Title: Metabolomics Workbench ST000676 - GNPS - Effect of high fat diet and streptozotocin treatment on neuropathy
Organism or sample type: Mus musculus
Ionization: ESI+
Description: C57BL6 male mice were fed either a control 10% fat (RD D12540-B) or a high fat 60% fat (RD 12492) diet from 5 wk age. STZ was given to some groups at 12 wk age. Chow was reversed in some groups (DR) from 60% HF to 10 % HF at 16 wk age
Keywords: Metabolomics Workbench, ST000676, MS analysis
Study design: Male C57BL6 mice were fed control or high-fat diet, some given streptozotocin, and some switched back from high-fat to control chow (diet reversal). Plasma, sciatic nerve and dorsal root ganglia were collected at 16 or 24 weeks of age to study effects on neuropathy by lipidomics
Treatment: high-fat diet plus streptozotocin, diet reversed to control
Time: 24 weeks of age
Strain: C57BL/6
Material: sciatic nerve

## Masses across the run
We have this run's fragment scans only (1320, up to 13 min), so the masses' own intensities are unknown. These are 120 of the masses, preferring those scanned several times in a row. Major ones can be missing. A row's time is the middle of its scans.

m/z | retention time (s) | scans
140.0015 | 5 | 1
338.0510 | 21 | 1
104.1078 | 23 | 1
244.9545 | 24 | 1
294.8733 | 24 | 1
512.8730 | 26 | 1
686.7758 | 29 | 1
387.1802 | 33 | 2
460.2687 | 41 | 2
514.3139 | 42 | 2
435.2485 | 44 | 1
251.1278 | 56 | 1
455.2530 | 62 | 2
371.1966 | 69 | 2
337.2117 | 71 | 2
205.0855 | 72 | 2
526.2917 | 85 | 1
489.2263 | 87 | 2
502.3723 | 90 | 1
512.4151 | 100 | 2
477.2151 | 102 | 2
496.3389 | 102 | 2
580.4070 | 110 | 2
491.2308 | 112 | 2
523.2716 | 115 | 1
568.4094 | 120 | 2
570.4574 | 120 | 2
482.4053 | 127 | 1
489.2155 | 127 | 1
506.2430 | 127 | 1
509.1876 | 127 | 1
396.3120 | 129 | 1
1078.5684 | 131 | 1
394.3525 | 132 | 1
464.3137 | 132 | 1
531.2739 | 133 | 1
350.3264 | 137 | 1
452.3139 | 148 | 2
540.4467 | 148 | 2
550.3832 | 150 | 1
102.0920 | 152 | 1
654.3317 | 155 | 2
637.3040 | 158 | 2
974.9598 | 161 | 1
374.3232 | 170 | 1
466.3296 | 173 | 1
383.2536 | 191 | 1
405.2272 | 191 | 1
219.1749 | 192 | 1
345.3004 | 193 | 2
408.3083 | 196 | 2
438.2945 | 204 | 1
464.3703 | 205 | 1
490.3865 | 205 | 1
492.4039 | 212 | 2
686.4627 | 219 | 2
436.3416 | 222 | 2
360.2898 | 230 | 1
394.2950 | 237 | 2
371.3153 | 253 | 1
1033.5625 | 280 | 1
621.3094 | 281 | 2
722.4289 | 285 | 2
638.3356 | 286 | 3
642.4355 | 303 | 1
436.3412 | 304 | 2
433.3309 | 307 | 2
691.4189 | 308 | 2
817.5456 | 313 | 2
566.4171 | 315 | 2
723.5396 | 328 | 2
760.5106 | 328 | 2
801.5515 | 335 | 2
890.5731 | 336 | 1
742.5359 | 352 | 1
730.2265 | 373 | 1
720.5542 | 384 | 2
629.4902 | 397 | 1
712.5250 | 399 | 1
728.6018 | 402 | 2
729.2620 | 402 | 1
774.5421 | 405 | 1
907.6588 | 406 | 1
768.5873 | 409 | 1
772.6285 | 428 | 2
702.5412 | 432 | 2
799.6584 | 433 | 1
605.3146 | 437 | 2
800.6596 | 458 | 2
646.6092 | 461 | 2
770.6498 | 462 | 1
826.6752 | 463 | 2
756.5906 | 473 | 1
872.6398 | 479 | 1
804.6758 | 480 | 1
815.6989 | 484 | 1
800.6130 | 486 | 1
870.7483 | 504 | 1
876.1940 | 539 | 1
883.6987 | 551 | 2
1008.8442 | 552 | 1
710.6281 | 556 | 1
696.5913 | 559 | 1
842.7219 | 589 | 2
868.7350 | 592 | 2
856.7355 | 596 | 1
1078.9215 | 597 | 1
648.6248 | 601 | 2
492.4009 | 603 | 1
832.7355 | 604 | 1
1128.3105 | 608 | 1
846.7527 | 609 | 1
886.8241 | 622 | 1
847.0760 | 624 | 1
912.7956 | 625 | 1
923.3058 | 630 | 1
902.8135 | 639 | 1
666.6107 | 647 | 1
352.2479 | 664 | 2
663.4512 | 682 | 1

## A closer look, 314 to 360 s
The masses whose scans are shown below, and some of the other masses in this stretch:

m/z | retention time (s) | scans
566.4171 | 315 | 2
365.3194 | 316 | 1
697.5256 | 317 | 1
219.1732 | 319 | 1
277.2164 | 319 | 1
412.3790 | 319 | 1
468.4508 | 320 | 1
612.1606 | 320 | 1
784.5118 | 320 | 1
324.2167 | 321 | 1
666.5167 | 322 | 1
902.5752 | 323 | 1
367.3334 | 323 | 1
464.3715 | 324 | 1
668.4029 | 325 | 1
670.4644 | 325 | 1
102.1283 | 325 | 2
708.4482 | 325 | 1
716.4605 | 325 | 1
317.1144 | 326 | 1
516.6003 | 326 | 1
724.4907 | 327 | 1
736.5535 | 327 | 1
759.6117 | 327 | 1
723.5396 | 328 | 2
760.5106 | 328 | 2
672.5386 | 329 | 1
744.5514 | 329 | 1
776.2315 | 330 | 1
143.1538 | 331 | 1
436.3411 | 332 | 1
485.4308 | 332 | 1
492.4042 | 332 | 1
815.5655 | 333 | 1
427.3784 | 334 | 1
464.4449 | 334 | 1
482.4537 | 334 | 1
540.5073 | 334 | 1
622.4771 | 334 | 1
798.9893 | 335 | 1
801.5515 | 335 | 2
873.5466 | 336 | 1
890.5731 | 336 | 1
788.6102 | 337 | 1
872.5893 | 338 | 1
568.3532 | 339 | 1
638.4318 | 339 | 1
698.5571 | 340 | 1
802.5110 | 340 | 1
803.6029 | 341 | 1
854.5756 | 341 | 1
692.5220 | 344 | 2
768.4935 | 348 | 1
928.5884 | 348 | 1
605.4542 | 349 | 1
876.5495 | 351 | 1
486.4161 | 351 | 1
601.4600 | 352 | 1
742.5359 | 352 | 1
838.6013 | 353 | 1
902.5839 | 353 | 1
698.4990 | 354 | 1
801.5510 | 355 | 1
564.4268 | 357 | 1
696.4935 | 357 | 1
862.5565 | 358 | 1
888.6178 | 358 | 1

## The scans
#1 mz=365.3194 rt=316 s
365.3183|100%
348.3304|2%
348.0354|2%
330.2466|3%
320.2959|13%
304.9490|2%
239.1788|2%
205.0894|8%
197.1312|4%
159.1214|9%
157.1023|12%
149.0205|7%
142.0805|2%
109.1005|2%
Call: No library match. No confident formula. Fragments with one fitting formula: 157.1023 C12H13+.

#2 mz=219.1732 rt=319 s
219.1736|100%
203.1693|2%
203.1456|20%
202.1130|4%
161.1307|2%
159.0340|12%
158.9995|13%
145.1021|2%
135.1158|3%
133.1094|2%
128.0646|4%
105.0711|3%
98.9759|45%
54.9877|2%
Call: The ion is C15H23O+. A better scan would help confirm this.

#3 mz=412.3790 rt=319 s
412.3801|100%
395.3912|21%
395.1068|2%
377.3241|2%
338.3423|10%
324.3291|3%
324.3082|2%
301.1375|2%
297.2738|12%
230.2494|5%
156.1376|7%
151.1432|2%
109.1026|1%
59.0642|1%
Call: The ion is C25H50NO3+. A better scan would help confirm this.

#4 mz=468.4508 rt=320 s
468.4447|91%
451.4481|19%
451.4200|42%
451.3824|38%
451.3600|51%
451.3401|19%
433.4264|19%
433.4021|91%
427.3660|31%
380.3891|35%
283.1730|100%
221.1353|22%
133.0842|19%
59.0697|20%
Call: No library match. No confident formula.

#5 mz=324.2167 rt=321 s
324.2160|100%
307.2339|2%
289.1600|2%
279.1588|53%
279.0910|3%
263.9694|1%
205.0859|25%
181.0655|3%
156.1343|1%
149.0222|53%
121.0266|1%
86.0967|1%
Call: Tentative composition C18H30NO4+. A better scan would help confirm this.

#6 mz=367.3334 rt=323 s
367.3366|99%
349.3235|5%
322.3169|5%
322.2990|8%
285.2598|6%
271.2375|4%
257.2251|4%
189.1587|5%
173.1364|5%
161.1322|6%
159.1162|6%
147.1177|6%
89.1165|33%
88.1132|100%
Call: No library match. No confident formula. Fragments with one fitting formula: 161.1322 C12H17+, 147.1177 C11H15+, 88.1132 C5H14N+.

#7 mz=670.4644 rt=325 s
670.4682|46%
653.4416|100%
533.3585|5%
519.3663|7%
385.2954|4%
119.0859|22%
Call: C40H64NO7+; most likely C40H60O7 as [M+NH4]+. No structure assigned. (p = 0.78).
Annotated peaks:
  119.0859 = C9H11+
  519.3663 = C31H51O6+
  653.4416 = C40H61O7+ loss of NH3
  670.4682 = C40H64NO7+ (precursor)

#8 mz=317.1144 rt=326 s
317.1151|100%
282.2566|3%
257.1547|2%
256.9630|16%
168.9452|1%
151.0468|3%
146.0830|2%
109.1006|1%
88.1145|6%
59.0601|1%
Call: Tentative composition C16H22KO4+. This ion alone may not settle the call.

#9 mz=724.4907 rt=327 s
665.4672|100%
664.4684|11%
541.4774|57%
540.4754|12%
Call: Tentative composition C38H72NNaO8P+.

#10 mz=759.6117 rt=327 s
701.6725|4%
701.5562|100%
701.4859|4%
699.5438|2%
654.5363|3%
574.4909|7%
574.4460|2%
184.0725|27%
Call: Tentative composition C44H85N2NaO4P+. A better scan would help confirm this.

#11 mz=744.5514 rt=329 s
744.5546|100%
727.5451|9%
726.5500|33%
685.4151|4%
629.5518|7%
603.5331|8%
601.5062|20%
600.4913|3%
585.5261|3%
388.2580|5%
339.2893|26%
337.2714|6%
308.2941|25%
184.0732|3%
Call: Tentative composition C41H79NO8P+.

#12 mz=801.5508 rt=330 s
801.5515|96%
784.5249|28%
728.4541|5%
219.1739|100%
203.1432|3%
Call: Tentatively Irganox 3114, CC(C)(C)c1cc(Cn2c(=O)n(Cc3cc(C(C)(C)C)c(O)c(C(C)(C)C)c3)c(=O)n(Cc3cc(C(C)(C)C)c(O)c(C(C)(C)C)c3)c2=O)cc(C(C)(C)C)c1O (C48H69N3O6, [M+NH4]+). (p = 0.66).
Annotated peaks:
  219.1739 = C15H23O+
  784.5249 = C48H70N3O6+ loss of NH3
  801.5515 = C48H73N4O6+ (precursor)
Chance of each structure for C48H69N3O6 [M+NH4]+:
  Irganox 3114, CC(C)(C)c1cc(Cn2c(=O)n(Cc3cc(C(C)(C)C)c(O)c(C(C)(C)C)c3)c(=O)n(Cc3cc(C(C)(C)C)c(O)c(C(C)(C)C)c3)c2=O)cc(C(C)(C)C)c1O 66%
  not listed 34%

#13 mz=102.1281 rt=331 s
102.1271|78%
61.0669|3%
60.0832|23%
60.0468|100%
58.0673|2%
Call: Tentative composition C6H16N+.

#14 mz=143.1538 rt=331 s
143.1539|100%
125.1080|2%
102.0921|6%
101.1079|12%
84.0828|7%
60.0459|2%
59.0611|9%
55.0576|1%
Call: C8H19N2+; most likely C8H18N2 as [M+H]+. No structure assigned. (p = 0.87). Likely class: Organonitrogen compounds.
Annotated peaks:
  59.0611 = C2H7N2+ loss of C6H12
  101.1079 = C5H13N2+ loss of C3H6
  143.1539 = C8H19N2+ (precursor)
Chance of each structure for C8H18N2 [M+H]+:
  N,N'-di(propan-2-yl)ethene-1,2-diamine, CC(C)NC=CNC(C)C 6%
  N,N'-di(propan-2-yl)ethanimidamide, CC(=NC(C)C)NC(C)C 6%
  not listed 88%

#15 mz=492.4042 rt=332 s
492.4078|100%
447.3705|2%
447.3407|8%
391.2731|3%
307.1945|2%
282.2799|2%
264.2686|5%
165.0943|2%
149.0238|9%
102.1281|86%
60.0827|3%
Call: Tentative composition C30H54NO4+. (p = 0.78).
Annotated peaks:
  102.1281 = C6H16N+
  149.0238 = C8H5O3+
  264.2686 = C18H34N+
  492.4078 = C30H54NO4+ (precursor)

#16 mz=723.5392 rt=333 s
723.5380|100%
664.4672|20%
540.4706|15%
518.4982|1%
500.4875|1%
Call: A weak lead: SM 34:2;O2, C39H77N2O6P, [M+Na]+. (p = 0.55).
Annotated peaks:
  664.4672 = C36H68NNaO6P+ loss of C3H9N
  723.5380 = C39H77N2NaO6P+ (precursor)

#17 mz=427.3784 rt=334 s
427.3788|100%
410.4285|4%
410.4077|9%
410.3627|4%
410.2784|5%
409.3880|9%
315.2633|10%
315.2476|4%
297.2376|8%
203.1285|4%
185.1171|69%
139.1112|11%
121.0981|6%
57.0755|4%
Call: C26H51O4+; most likely C26H50O4 as [M+H]+. No structure assigned. (p = 0.85). Likely class: Fatty Acyls. A better scan would help confirm this.
Annotated peaks:
  139.1112 = C9H15O+
  185.1171 = C10H17O3+
  203.1285 = C10H19O4+
  427.3788 = C26H51O4+ (precursor)
Chance of each structure for C26H50O4 [M+H]+:
  Dioctyl sebacate, CCCCCCCCOC(=O)CCCCCCCCC(=O)OCCCCCCCC 29%
  bis (2ethylhexyl) sebacate, CCCCC(CC)COC(=O)CCCCCCCCC(=O)OCC(CC)CCCC 11%
  bis(2-ethylhexyl) 2-methylnonanedioate, CCCCC(CC)COC(=O)CCCCCCC(C)C(=O)OCC(CC)CCCC 5%
  10-O-(2-ethylhexyl) 1-O-octyl decanedioate, CCCCCCCCOC(=O)CCCCCCCCC(=O)OCC(CC)CCCC 4%
  not listed 51%

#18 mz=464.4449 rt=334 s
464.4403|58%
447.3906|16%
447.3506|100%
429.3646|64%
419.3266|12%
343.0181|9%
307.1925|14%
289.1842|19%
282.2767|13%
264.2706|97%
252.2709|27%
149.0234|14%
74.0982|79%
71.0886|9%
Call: The ion is best explained as C30H58NO2+.
Annotated peaks:
  264.2706 = C18H34N+

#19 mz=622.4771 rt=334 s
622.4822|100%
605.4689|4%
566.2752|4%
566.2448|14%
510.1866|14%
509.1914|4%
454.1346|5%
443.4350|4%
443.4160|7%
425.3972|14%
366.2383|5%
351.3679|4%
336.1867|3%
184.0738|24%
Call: C33H69NO7P+; most likely C33H68NO7P as [M+H]+. No structure assigned.

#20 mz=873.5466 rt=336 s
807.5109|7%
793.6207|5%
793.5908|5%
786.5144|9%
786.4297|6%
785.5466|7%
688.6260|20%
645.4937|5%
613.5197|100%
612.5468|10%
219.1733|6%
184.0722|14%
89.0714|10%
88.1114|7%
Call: Likely the lipid PI 37:4 (C46H81O13P, [M+H]+). (p = 0.76).
Annotated peaks:
  219.1733 = C15H23O+
  613.5197 = C40H69O4+
  645.4937 = C36H69O9+

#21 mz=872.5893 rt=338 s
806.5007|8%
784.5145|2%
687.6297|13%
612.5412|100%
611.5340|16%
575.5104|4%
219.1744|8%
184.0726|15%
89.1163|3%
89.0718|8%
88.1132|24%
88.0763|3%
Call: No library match. No confident formula. Fragments with one fitting formula: 89.0718 C3H9N2O+, 88.1132 C5H14N+.

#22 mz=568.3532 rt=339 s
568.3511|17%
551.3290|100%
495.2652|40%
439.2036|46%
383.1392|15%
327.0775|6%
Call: C34H51NO4P+; most likely C34H47O4P as [M+NH4]+. No structure assigned. (p = 0.90).
Annotated peaks:
  327.0775 = C18H16O4P+
  383.1392 = C22H24O4P+
  439.2036 = C26H32O4P+
  495.2652 = C30H40O4P+ loss of C4H11N
  551.3290 = C34H48O4P+ loss of NH3
  568.3511 = C34H51NO4P+ (precursor)
Chance of each structure for C34H47O4P [M+NH4]+:
  bis(2,4-ditert-butylphenyl) phenyl phosphate, CC(C)(C)c1ccc(OP(=O)(Oc2ccccc2)Oc2ccc(C(C)(C)C)cc2C(C)(C)C)c(C(C)(C)C)c1 22%
  CC(C)(C)c1ccc(OP(=O)(Oc2ccc(C(C)(C)C)cc2)Oc2ccc(C(C)(C)C)cc2C(C)(C)C)cc1 (in silico) 12%
  not listed 66%

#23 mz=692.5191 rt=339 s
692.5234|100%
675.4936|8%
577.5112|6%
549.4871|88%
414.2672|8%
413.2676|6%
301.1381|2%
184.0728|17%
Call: C37H75NO8P+; most likely C37H71O8P as [M+NH4]+. No structure assigned. (p = 0.92).
Annotated peaks:
  184.0728 = C5H15NO4P+
  413.2676 = C19H42O7P+
  549.4871 = C35H65O4+
  675.4936 = C37H72O8P+ loss of NH3
  692.5234 = C37H75NO8P+ (precursor)
Chance of each structure for C37H71O8P [M+NH4]+:
  CCCCCCCCC=CCCCCCCCC(=O)OC(COC(=O)CCCCCCCCCCCCC)COP(=O)(O)OCC 18%
  CCCCCCC=CCCCCCCCC(=O)OC(COC(=O)CCCCCCCCCCCCCCC)COP(=O)(O)OCC 15%
  CCCCCCCC=CCCCCCCCC(=O)OC(COC(=O)CCCCCCCCCCCCCC)COP(=O)(O)OCC 8%
  CCCCCCCCC=CCCCCCCCCCC(=O)OC(COC(=O)CCCCCCCCCCC)COP(=O)(O)OCC 4%
  CCCCCC=CCCCCCCCC(=O)OC(COC(=O)CCCCCCCCCCCCCCCC)COP(=O)(O)OCC 4%
  not listed 51%

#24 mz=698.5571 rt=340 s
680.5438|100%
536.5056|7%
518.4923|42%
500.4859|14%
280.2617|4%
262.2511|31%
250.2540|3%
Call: A weak lead: HexCer 34:2;O2, C40H75NO8, [M+H]+. (p = 0.52).
Annotated peaks:
  500.4859 = C34H62NO+
  518.4923 = C34H64NO2+
  536.5056 = C34H66NO3+
  680.5438 = C40H74NO7+ loss of H2O

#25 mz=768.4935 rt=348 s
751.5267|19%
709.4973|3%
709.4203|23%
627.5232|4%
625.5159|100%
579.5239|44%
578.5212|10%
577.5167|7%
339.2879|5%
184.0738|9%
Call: Tentative composition C40H76KNO8P+. This ion alone may not settle the call. (p = 0.62).
Annotated peaks:
  339.2879 = C21H39O3+
  577.5167 = C37H69O4+
  709.4203 = C37H67KO8P+ loss of C3H9N

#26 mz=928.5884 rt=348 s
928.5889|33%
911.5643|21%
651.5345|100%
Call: A weak lead: PI 40:6, C49H83O13P, [M+NH4]+. (p = 0.58).
Annotated peaks:
  911.5643 = C49H84O13P+ loss of NH3
  928.5889 = C49H87NO13P+ (precursor)

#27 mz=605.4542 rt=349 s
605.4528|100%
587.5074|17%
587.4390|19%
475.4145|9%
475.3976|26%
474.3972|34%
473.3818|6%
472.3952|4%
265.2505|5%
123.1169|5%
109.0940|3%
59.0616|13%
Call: Tentative composition C32H65N2O6S+. This ion alone may not settle the call. (p = 0.81).
Annotated peaks:
  123.1169 = C9H15+
  605.4528 = C32H65N2O6S+ (precursor)

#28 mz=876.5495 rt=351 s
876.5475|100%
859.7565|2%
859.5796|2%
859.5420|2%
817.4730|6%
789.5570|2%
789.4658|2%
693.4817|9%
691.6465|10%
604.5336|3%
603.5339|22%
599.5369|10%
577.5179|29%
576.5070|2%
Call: Likely the lipid PC 42:10 (C50H80NO8P, [M+Na]+). A better scan would help confirm this. (p = 0.79).
Annotated peaks:
  604.5336 = C38H70NO4+
  817.4730 = C47H71NaO8P+ loss of C3H9N
  876.5475 = C50H80NNaO8P+ (precursor)

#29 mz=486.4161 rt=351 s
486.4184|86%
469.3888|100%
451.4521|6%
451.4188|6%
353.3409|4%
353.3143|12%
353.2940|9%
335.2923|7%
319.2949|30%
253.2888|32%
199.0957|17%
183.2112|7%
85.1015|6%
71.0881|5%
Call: C28H56NO5+; most likely C28H52O5 as [M+NH4]+. No structure assigned. (p = 0.88).
Annotated peaks:
  85.1015 = C6H13+
  183.2112 = C13H27+
  199.0957 = C10H15O4+
  253.2888 = C18H37+
  353.3409 = C23H45O2+
  469.3888 = C28H53O5+ loss of NH3
  486.4184 = C28H56NO5+ (precursor)

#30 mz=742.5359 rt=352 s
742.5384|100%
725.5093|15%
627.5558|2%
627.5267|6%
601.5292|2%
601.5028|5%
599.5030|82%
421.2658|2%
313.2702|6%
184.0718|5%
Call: Tentatively CCCCCC=CCC=CCC=CCC=CCCCC(=O)OC(COC(=O)CCCCCCCCCCCCCCC)COP(=O)(O)OCC or a related isomer (C41H73O8P, [M+NH4]+). (p = 0.51). Likely class: Glycerophospholipids.
Annotated peaks:
  599.5030 = C39H67O4+
  725.5093 = C41H74O8P+ loss of NH3
  742.5384 = C41H77NO8P+ (precursor)

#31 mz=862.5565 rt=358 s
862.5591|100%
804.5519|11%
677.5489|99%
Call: The ion is C48H81NO10P+.

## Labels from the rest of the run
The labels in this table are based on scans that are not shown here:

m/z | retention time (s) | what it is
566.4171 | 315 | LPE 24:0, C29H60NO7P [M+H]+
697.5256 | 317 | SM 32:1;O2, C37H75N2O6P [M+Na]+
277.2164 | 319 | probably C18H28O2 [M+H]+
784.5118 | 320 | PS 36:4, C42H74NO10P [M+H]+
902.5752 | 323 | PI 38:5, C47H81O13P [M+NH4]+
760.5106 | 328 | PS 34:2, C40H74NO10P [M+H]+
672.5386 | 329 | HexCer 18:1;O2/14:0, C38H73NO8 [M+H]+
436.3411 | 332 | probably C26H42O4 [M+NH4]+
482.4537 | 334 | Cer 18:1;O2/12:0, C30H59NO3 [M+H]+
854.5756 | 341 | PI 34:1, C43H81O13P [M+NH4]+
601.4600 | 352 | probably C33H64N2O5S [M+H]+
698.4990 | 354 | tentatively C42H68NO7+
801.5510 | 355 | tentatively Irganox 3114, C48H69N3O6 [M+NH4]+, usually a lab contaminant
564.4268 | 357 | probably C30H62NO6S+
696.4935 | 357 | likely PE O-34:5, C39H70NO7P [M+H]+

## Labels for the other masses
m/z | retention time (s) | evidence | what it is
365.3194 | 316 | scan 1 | unassigned
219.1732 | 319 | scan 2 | probably C15H23O+
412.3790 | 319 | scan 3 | probably C25H50NO3+
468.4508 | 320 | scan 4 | unassigned
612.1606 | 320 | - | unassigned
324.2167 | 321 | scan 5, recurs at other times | tentatively C18H30NO4+ (perhaps background, or a peak's tail)
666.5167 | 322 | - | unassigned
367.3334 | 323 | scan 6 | unassigned
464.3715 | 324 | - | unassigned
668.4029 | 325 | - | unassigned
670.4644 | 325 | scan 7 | probably C40H60O7 [M+NH4]+
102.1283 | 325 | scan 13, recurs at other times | tentatively C6H16N+ (perhaps background, or a peak's tail)
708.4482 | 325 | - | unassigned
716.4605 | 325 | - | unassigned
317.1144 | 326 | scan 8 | tentatively C16H22KO4+
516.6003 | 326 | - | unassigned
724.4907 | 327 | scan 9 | tentatively C38H72NNaO8P+
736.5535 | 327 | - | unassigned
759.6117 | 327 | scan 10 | tentatively C44H85N2NaO4P+
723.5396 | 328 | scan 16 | tentatively SM 34:2;O2, C39H77N2O6P [M+Na]+
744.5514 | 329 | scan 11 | tentatively C41H79NO8P+
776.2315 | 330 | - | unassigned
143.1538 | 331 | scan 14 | probably C8H18N2 [M+H]+
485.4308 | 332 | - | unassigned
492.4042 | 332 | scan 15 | tentatively C30H54NO4+
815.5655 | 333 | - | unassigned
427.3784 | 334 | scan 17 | probably C26H50O4 [M+H]+
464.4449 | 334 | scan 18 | C30H58NO2+
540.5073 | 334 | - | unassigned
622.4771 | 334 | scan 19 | probably C33H68NO7P [M+H]+
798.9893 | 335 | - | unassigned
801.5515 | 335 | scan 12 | tentatively Irganox 3114, C48H69N3O6 [M+NH4]+, usually a lab contaminant
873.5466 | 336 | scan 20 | likely PI 37:4, C46H81O13P [M+H]+
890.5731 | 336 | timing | probably [M+NH4]+ of the molecule that gives 873.5466 (likely PI 37:4)
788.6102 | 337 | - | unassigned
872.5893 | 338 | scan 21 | unassigned
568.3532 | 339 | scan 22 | probably C34H47O4P [M+NH4]+
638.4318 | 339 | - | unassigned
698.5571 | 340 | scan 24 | tentatively HexCer 34:2;O2, C40H75NO8 [M+H]+
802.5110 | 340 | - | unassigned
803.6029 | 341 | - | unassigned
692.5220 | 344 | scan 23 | probably C37H71O8P [M+NH4]+
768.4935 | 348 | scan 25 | tentatively C40H76KNO8P+
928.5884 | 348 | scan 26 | tentatively PI 40:6, C49H83O13P [M+NH4]+
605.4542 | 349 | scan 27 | tentatively C32H65N2O6S+
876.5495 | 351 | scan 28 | likely PC 42:10, C50H80NO8P [M+Na]+
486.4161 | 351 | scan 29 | probably C28H52O5 [M+NH4]+
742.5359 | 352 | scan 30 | tentatively CCCCCC=CCC=CCC=CCC=CCCCC(=O)OC(COC(=O)CCCCCCCCCCCCCCC)COP(=O)(O)OCC or an isomer, C41H73O8P [M+NH4]+
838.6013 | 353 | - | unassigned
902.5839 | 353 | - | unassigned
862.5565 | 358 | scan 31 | probably C48H81NO10P+
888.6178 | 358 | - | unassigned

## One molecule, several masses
- At 336 s, 2 masses probably come from one molecule, likely PI 37:4 (C46H81O13P): 873.5466 [M+H]+ and 890.5731 [M+NH4]+.